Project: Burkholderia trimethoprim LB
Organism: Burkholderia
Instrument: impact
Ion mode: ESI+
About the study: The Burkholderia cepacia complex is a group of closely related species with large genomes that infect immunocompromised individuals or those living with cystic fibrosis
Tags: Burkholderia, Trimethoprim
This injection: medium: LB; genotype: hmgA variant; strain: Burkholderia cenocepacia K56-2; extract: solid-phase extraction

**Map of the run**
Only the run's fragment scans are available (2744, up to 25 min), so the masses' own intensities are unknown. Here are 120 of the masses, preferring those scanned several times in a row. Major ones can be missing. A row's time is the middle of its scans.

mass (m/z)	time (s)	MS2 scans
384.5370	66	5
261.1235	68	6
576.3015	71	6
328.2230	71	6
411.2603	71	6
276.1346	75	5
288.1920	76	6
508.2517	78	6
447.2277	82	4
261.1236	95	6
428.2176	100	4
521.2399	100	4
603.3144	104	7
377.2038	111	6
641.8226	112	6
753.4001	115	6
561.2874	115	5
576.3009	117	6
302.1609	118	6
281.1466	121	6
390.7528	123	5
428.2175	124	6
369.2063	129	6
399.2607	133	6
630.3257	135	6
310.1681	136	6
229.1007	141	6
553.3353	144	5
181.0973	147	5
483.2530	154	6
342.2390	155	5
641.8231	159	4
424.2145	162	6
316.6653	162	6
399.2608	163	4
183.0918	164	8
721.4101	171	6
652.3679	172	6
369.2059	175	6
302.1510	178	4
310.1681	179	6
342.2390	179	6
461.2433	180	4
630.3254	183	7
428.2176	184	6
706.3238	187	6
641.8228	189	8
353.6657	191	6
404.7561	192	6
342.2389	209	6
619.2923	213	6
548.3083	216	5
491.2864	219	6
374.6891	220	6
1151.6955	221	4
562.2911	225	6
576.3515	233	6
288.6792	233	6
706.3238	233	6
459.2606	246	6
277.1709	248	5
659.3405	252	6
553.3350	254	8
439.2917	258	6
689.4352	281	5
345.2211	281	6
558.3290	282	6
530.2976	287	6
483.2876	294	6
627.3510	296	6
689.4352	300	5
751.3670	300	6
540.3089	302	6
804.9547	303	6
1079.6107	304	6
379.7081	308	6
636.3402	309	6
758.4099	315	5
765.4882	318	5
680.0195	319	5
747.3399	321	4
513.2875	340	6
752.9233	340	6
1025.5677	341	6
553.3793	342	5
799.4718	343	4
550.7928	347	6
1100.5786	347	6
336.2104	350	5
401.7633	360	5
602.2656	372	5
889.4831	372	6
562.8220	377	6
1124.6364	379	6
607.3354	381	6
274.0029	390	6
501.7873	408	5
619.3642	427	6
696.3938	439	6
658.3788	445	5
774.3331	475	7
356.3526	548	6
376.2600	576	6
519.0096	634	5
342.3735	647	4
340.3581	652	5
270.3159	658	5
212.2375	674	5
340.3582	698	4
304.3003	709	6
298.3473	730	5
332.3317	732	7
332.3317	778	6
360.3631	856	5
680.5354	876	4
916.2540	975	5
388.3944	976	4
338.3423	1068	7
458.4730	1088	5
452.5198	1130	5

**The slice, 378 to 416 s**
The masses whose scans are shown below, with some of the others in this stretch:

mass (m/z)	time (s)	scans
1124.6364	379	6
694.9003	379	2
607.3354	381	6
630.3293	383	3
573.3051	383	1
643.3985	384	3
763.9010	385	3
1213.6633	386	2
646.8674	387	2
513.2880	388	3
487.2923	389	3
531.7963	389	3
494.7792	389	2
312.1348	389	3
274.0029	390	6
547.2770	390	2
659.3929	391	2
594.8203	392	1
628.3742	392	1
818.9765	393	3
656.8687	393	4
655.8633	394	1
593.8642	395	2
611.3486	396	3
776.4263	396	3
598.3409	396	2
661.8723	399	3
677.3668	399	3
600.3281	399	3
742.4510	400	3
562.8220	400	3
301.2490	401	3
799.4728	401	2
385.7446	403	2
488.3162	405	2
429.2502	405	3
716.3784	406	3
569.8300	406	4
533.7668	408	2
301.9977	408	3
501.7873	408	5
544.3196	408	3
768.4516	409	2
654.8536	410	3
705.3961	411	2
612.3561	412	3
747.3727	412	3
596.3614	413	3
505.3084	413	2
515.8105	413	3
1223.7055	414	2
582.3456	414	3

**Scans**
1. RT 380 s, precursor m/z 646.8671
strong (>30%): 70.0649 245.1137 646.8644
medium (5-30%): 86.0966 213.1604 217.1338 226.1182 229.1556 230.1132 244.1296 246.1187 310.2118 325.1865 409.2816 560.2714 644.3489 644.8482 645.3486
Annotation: Fragments with one fitting formula: 86.0966 C5H12N+, 70.0649 C4H8N+. Often a marker: 70.0649 (proline immonium); isomers are possible. Formula: undetermined. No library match.

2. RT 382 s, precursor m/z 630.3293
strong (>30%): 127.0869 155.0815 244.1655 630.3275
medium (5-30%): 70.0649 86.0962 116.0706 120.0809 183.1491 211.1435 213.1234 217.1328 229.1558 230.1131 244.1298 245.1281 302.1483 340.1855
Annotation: Fragments with one fitting formula: 155.0815 C7H11N2O2+, 127.0869 C6H11N2O+, 116.0706 C5H10NO2+, 86.0962 C5H12N+, 70.0649 C4H8N+. Often a marker: 86.0962 (leucine or isoleucine immonium), 70.0649 (proline immonium); isomers are possible. Formula: undetermined. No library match.

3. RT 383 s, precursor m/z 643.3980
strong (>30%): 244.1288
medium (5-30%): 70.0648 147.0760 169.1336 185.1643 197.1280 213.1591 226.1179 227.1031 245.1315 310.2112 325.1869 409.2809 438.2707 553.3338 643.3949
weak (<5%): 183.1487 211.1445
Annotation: Fragments with one fitting formula: 169.1336 C9H17N2O+, 147.0760 C5H11N2O3+, 70.0648 C4H8N+. Often a marker: 70.0648 (proline immonium); isomers are possible. Formula: undetermined. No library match.

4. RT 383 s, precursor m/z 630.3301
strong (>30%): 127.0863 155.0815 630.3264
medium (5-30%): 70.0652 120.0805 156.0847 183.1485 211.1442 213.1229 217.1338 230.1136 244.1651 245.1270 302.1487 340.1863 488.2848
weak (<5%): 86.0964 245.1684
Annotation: Fragments with one fitting formula: 155.0815 C7H11N2O2+, 127.0863 C6H11N2O+, 86.0964 C5H12N+, 70.0652 C4H8N+. Often a marker: 70.0652 (proline immonium); isomers are possible. Formula: undetermined. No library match.

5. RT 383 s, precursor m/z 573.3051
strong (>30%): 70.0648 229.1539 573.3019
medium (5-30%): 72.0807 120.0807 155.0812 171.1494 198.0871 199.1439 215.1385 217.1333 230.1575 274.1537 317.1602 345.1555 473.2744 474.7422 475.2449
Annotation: C28H41N6O7+; most likely C28H40N6O7 as [M+H]+. No structure assigned. (p = 0.95).
Peak assignments:
  m/z 70.0648 C4H8N+
  m/z 72.0807 C4H10N+
  m/z 155.0812 C7H11N2O2+
  m/z 171.1494 C9H19N2O+
  m/z 198.0871 C8H12N3O3+
  m/z 199.1439 C10H19N2O2+
  m/z 215.1385 C10H19N2O3+
  m/z 217.1333 C13H17N2O+
  m/z 229.1539 C11H21N2O3+
  m/z 345.1555 C17H21N4O4+
  m/z 473.2744 C25H37N4O5+
  m/z 573.3019 C28H41N6O7+ (precursor)

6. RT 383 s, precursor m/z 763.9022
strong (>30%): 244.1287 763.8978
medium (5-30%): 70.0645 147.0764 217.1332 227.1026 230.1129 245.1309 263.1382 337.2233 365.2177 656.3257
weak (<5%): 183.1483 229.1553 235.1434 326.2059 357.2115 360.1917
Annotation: Fragments with one fitting formula: 147.0764 C5H11N2O3+, 70.0645 C4H8N+. Formula: undetermined. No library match.

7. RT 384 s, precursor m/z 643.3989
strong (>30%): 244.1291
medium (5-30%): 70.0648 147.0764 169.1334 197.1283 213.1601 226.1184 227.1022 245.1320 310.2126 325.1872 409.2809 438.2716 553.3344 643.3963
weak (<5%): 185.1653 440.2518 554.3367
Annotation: Fragments with one fitting formula: 169.1334 C9H17N2O+, 147.0764 C5H11N2O3+, 70.0648 C4H8N+. Formula: undetermined. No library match.

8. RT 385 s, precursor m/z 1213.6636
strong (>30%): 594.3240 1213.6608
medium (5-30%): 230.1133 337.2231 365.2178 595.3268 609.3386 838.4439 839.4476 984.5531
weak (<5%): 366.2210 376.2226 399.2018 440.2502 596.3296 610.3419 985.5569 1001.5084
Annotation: Best ion formula, uncertain: C61H89N12O14+.

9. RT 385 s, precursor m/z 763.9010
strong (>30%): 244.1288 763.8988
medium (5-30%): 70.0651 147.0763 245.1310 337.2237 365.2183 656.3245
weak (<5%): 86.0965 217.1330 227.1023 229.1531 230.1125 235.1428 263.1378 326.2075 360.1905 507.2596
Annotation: Fragments with one fitting formula: 147.0763 C5H11N2O3+, 70.0651 C4H8N+. Formula: undetermined. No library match.

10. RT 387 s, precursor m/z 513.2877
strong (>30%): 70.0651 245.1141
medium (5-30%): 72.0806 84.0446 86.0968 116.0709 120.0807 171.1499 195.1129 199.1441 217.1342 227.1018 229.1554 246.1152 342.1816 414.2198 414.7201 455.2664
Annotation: Fragments with one fitting formula: 116.0709 C5H10NO2+, 86.0968 C5H12N+, 84.0446 C4H6NO+, 72.0806 C4H10N+, 70.0651 C4H8N+. Often a marker: 70.0651 (proline immonium); isomers are possible. Formula: undetermined. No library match.

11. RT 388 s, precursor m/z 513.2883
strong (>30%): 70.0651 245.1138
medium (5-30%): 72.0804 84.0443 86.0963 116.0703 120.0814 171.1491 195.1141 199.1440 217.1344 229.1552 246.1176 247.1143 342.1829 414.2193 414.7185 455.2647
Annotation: Fragments with one fitting formula: 171.1491 C9H19N2O+, 116.0703 C5H10NO2+, 86.0963 C5H12N+, 84.0443 C4H6NO+, 72.0804 C4H10N+, 70.0651 C4H8N+. Often a marker: 70.0651 (proline immonium); isomers are possible. Formula: undetermined. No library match.

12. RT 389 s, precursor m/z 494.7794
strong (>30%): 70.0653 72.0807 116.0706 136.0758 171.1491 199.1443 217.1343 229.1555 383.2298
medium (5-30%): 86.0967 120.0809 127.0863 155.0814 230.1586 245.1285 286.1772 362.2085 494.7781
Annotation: Fragments with one fitting formula: 171.1491 C9H19N2O+, 155.0814 C7H11N2O2+, 136.0758 C8H10NO+, 127.0863 C6H11N2O+, 116.0706 C5H10NO2+, 86.0967 C5H12N+, 72.0807 C4H10N+, 70.0653 C4H8N+. Often a marker: 136.0758 (tyrosine immonium), 86.0967 (leucine or isoleucine immonium), 70.0653 (proline immonium); isomers are possible. Formula: undetermined. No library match.

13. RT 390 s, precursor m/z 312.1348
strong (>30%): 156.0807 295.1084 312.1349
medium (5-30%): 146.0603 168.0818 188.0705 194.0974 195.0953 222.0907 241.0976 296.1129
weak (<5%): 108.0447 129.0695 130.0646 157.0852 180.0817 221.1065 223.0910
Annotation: Ion formula C17H18N3O3+; adduct and structure open. (p = 0.99).
Peak assignments:
  m/z 108.0447 C6H6NO+
  m/z 129.0695 C10H9+
  m/z 130.0646 C9H8N+
  m/z 146.0603 C9H8NO+
  m/z 156.0807 C11H10N+
  m/z 188.0705 C11H10NO2+
  m/z 221.1065 C15H13N2+ (loss of C2H5NO3)
  m/z 222.0907 C15H12NO+ (loss of C2H6N2O2)
  m/z 241.0976 C14H13N2O2+ (loss of C3H5NO)
  m/z 295.1084 C17H15N2O3+ (loss of NH3)
  m/z 312.1349 C17H18N3O3+ (precursor)

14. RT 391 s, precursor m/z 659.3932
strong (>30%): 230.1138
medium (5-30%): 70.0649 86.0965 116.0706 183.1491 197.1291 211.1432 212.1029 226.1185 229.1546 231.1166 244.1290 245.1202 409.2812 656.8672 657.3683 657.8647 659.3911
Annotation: Fragments with one fitting formula: 116.0706 C5H10NO2+, 86.0965 C5H12N+, 70.0649 C4H8N+. Often a marker: 86.0965 (leucine or isoleucine immonium), 70.0649 (proline immonium); isomers are possible. Formula: undetermined. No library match.

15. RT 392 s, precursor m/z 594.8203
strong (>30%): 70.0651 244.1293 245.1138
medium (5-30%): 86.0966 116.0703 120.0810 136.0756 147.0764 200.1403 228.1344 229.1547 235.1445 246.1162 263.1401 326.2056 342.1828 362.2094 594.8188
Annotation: Fragments with one fitting formula: 147.0764 C5H11N2O3+, 136.0756 C8H10NO+, 116.0703 C5H10NO2+, 86.0966 C5H12N+, 70.0651 C4H8N+. Often a marker: 136.0756 (tyrosine immonium), 86.0966 (leucine or isoleucine immonium), 70.0651 (proline immonium); isomers are possible. Formula: undetermined. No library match.

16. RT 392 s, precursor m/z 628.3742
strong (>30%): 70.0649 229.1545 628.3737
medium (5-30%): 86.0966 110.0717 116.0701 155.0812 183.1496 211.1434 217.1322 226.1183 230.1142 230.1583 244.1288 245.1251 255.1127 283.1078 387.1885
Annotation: Fragments with one fitting formula: 155.0812 C7H11N2O2+, 116.0701 C5H10NO2+, 110.0717 C5H8N3+, 86.0966 C5H12N+, 70.0649 C4H8N+. Often a marker: 86.0966 (leucine or isoleucine immonium), 70.0649 (proline immonium); isomers are possible. Formula: undetermined. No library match.

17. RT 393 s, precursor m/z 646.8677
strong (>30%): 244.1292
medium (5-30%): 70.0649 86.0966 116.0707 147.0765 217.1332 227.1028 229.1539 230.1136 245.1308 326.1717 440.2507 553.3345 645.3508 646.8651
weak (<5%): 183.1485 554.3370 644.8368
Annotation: Fragments with one fitting formula: 147.0765 C5H11N2O3+, 116.0707 C5H10NO2+, 86.0966 C5H12N+, 70.0649 C4H8N+. Often a marker: 70.0649 (proline immonium); isomers are possible. Formula: undetermined. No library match.

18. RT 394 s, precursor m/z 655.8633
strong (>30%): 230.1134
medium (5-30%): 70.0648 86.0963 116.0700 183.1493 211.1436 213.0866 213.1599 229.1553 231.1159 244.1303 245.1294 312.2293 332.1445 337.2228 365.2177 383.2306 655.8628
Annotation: Fragments with one fitting formula: 86.0963 C5H12N+, 70.0648 C4H8N+. Often a marker: 70.0648 (proline immonium); isomers are possible. Formula: undetermined. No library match.

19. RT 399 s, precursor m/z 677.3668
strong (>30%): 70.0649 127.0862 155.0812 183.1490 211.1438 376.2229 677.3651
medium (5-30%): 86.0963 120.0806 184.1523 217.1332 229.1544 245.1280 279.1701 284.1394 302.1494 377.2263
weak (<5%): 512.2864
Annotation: C36H49N6O7+; most likely C36H48N6O7 as [M+H]+. No structure assigned. (p = 0.92). Class: Polypeptides.
Peak assignments:
  m/z 70.0649 C4H8N+
  m/z 86.0963 C5H12N+
  m/z 127.0862 C6H11N2O+
  m/z 155.0812 C7H11N2O2+
  m/z 211.1438 C11H19N2O2+
  m/z 217.1332 C13H17N2O+
  m/z 229.1544 C11H21N2O3+
  m/z 245.1280 C14H17N2O2+
  m/z 279.1701 C15H23N2O3+
  m/z 284.1394 C16H18N3O2+
  m/z 302.1494 C16H20N3O3+
  m/z 376.2229 C20H30N3O4+
  m/z 512.2864 C27H38N5O5+
  m/z 677.3651 C36H49N6O7+ (precursor)
Candidates for C36H48N6O7 [M+H]+, with the chance of each:
  CC(C)CC(NC(=O)C1CCCN1C(=O)C(Cc1ccccc1)NC(=O)C1CCCN1C(=O)CN)C(=O)NC(Cc1ccccc1)C(=O)O (in silico) (0.11)
  CCC(C)C(NC(=O)C1CCCN1C(=O)C(Cc1ccccc1)NC(=O)C1CCCN1C(=O)CN)C(=O)NC(Cc1ccccc1)C(=O)O (in silico) (0.05)
  not listed (0.84)

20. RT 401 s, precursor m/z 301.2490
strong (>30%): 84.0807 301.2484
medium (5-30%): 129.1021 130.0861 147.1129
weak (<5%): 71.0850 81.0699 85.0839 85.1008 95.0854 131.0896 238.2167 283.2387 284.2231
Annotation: Ion formula C16H33N2O3+; adduct and structure open. (p = 1.00). Class: Carboxylic acids and derivatives.
Peak assignments:
  m/z 84.0807 C5H10N+
  m/z 95.0854 C7H11+
  m/z 129.1021 C6H13N2O+
  m/z 130.0861 C6H12NO2+
  m/z 147.1129 C6H15N2O2+
  m/z 283.2387 C16H31N2O2+ (loss of H2O)
  m/z 301.2484 C16H33N2O3+ (precursor)

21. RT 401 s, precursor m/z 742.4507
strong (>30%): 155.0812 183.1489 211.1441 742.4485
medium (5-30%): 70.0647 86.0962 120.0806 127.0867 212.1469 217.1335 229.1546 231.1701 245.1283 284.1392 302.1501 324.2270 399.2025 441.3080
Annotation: C38H60N7O8+; most likely C38H59N7O8 as [M+H]+. No structure assigned. (p = 0.97). Class: Polypeptides.
Peak assignments:
  m/z 70.0647 C4H8N+
  m/z 86.0962 C5H12N+
  m/z 127.0867 C6H11N2O+
  m/z 155.0812 C7H11N2O2+
  m/z 211.1441 C11H19N2O2+
  m/z 217.1335 C13H17N2O+
  m/z 229.1546 C11H21N2O3+
  m/z 231.1701 C11H23N2O3+
  m/z 245.1283 C14H17N2O2+
  m/z 284.1392 C16H18N3O2+
  m/z 302.1501 C16H20N3O3+
  m/z 324.2270 C17H30N3O3+
  m/z 399.2025 C21H27N4O4+
  m/z 742.4485 C38H60N7O8+ (precursor)
Candidates for C38H59N7O8 [M+H]+, with the chance of each:
  CCC(C)C(NC(=O)C(NC(=O)C1CCCN1C(=O)C(Cc1ccccc1)NC(=O)C1CCCN1C(=O)CN)C(C)CC)C(=O)NC(C(=O)O)C(C)C (0.48)
  CCC(C)C(NC(=O)C1CCCN1C(=O)C(Cc1ccccc1)NC(=O)C1CCCN1C(=O)CN)C(=O)NC(CC(C)C)C(=O)NC(C(=O)O)C(C)C (0.12)
  not listed (0.40)

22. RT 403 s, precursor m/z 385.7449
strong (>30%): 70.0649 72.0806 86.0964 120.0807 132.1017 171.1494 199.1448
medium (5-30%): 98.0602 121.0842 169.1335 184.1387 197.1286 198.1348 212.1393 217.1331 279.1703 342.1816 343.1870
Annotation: Fragments with one fitting formula: 171.1494 C9H19N2O+, 169.1335 C9H17N2O+, 132.1017 C6H14NO2+, 98.0602 C5H8NO+, 86.0964 C5H12N+, 72.0806 C4H10N+, 70.0649 C4H8N+. Often a marker: 86.0964 (leucine or isoleucine immonium), 70.0649 (proline immonium); isomers are possible. Formula: undetermined. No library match.

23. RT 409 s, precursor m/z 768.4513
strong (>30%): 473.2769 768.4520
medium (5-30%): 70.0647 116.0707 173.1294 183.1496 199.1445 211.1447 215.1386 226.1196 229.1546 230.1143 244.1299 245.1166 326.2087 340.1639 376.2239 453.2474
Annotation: Fragments with one fitting formula: 116.0707 C5H10NO2+, 70.0647 C4H8N+. Often a marker: 70.0647 (proline immonium); isomers are possible. Formula: undetermined. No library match.

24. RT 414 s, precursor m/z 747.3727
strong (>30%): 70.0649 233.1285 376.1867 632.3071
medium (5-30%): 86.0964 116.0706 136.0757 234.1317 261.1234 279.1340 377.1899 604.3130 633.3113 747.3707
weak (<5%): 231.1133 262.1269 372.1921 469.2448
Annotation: C39H51N6O9+; most likely C39H50N6O9 as [M+H]+. No structure assigned. (p = 0.99). Class: Polypeptides.
Peak assignments:
  m/z 70.0649 C4H8N+
  m/z 86.0964 C5H12N+
  m/z 116.0706 C5H10NO2+
  m/z 136.0757 C8H10NO+
  m/z 233.1285 C13H17N2O2+
  m/z 261.1234 C14H17N2O3+
  m/z 279.1340 C14H19N2O4+
  m/z 376.1867 C19H26N3O5+
  m/z 469.2448 C25H33N4O5+
  m/z 604.3130 C33H42N5O6+
  m/z 632.3071 C34H42N5O7+
  m/z 747.3707 C39H51N6O9+ (precursor)
Candidates for C39H50N6O9 [M+H]+, with the chance of each:
  CC(C)CC(NC(=O)C(Cc1ccccc1)NC(=O)C1CCC(=O)N1)C(=O)N1CCCC1C(=O)NC(Cc1ccc(O)cc1)C(=O)N1CCCC1C(=O)O (in silico) (0.16)
  not listed (0.84)

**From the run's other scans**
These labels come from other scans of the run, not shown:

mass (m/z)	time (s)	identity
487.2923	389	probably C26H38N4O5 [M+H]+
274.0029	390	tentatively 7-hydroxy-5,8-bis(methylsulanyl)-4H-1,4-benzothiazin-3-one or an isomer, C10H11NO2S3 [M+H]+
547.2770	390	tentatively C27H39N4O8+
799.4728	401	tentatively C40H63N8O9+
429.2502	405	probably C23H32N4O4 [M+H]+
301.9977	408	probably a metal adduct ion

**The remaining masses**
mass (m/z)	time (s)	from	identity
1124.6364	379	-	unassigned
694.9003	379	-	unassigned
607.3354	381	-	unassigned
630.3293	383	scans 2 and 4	unassigned
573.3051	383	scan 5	probably C28H40N6O7 [M+H]+
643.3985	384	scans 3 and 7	unassigned
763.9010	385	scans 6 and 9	unassigned
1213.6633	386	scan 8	tentatively C61H89N12O14+
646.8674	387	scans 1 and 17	unassigned
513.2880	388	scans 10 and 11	unassigned
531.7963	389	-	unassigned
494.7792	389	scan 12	unassigned
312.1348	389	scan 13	C17H18N3O3+
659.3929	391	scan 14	unassigned
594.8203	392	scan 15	unassigned
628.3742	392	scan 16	unassigned
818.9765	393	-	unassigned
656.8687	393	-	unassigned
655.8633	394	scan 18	unassigned
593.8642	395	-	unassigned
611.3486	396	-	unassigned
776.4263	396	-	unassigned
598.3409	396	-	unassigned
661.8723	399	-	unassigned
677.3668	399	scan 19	probably C36H48N6O7 [M+H]+
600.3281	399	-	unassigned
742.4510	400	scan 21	probably C38H59N7O8 [M+H]+
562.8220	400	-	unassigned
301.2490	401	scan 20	C16H33N2O3+
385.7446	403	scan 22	unassigned
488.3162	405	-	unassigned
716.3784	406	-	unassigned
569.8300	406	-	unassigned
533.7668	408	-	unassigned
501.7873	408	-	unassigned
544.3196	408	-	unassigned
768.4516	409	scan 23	unassigned
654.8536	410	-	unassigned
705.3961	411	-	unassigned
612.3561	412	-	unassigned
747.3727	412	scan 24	probably C39H50N6O9 [M+H]+
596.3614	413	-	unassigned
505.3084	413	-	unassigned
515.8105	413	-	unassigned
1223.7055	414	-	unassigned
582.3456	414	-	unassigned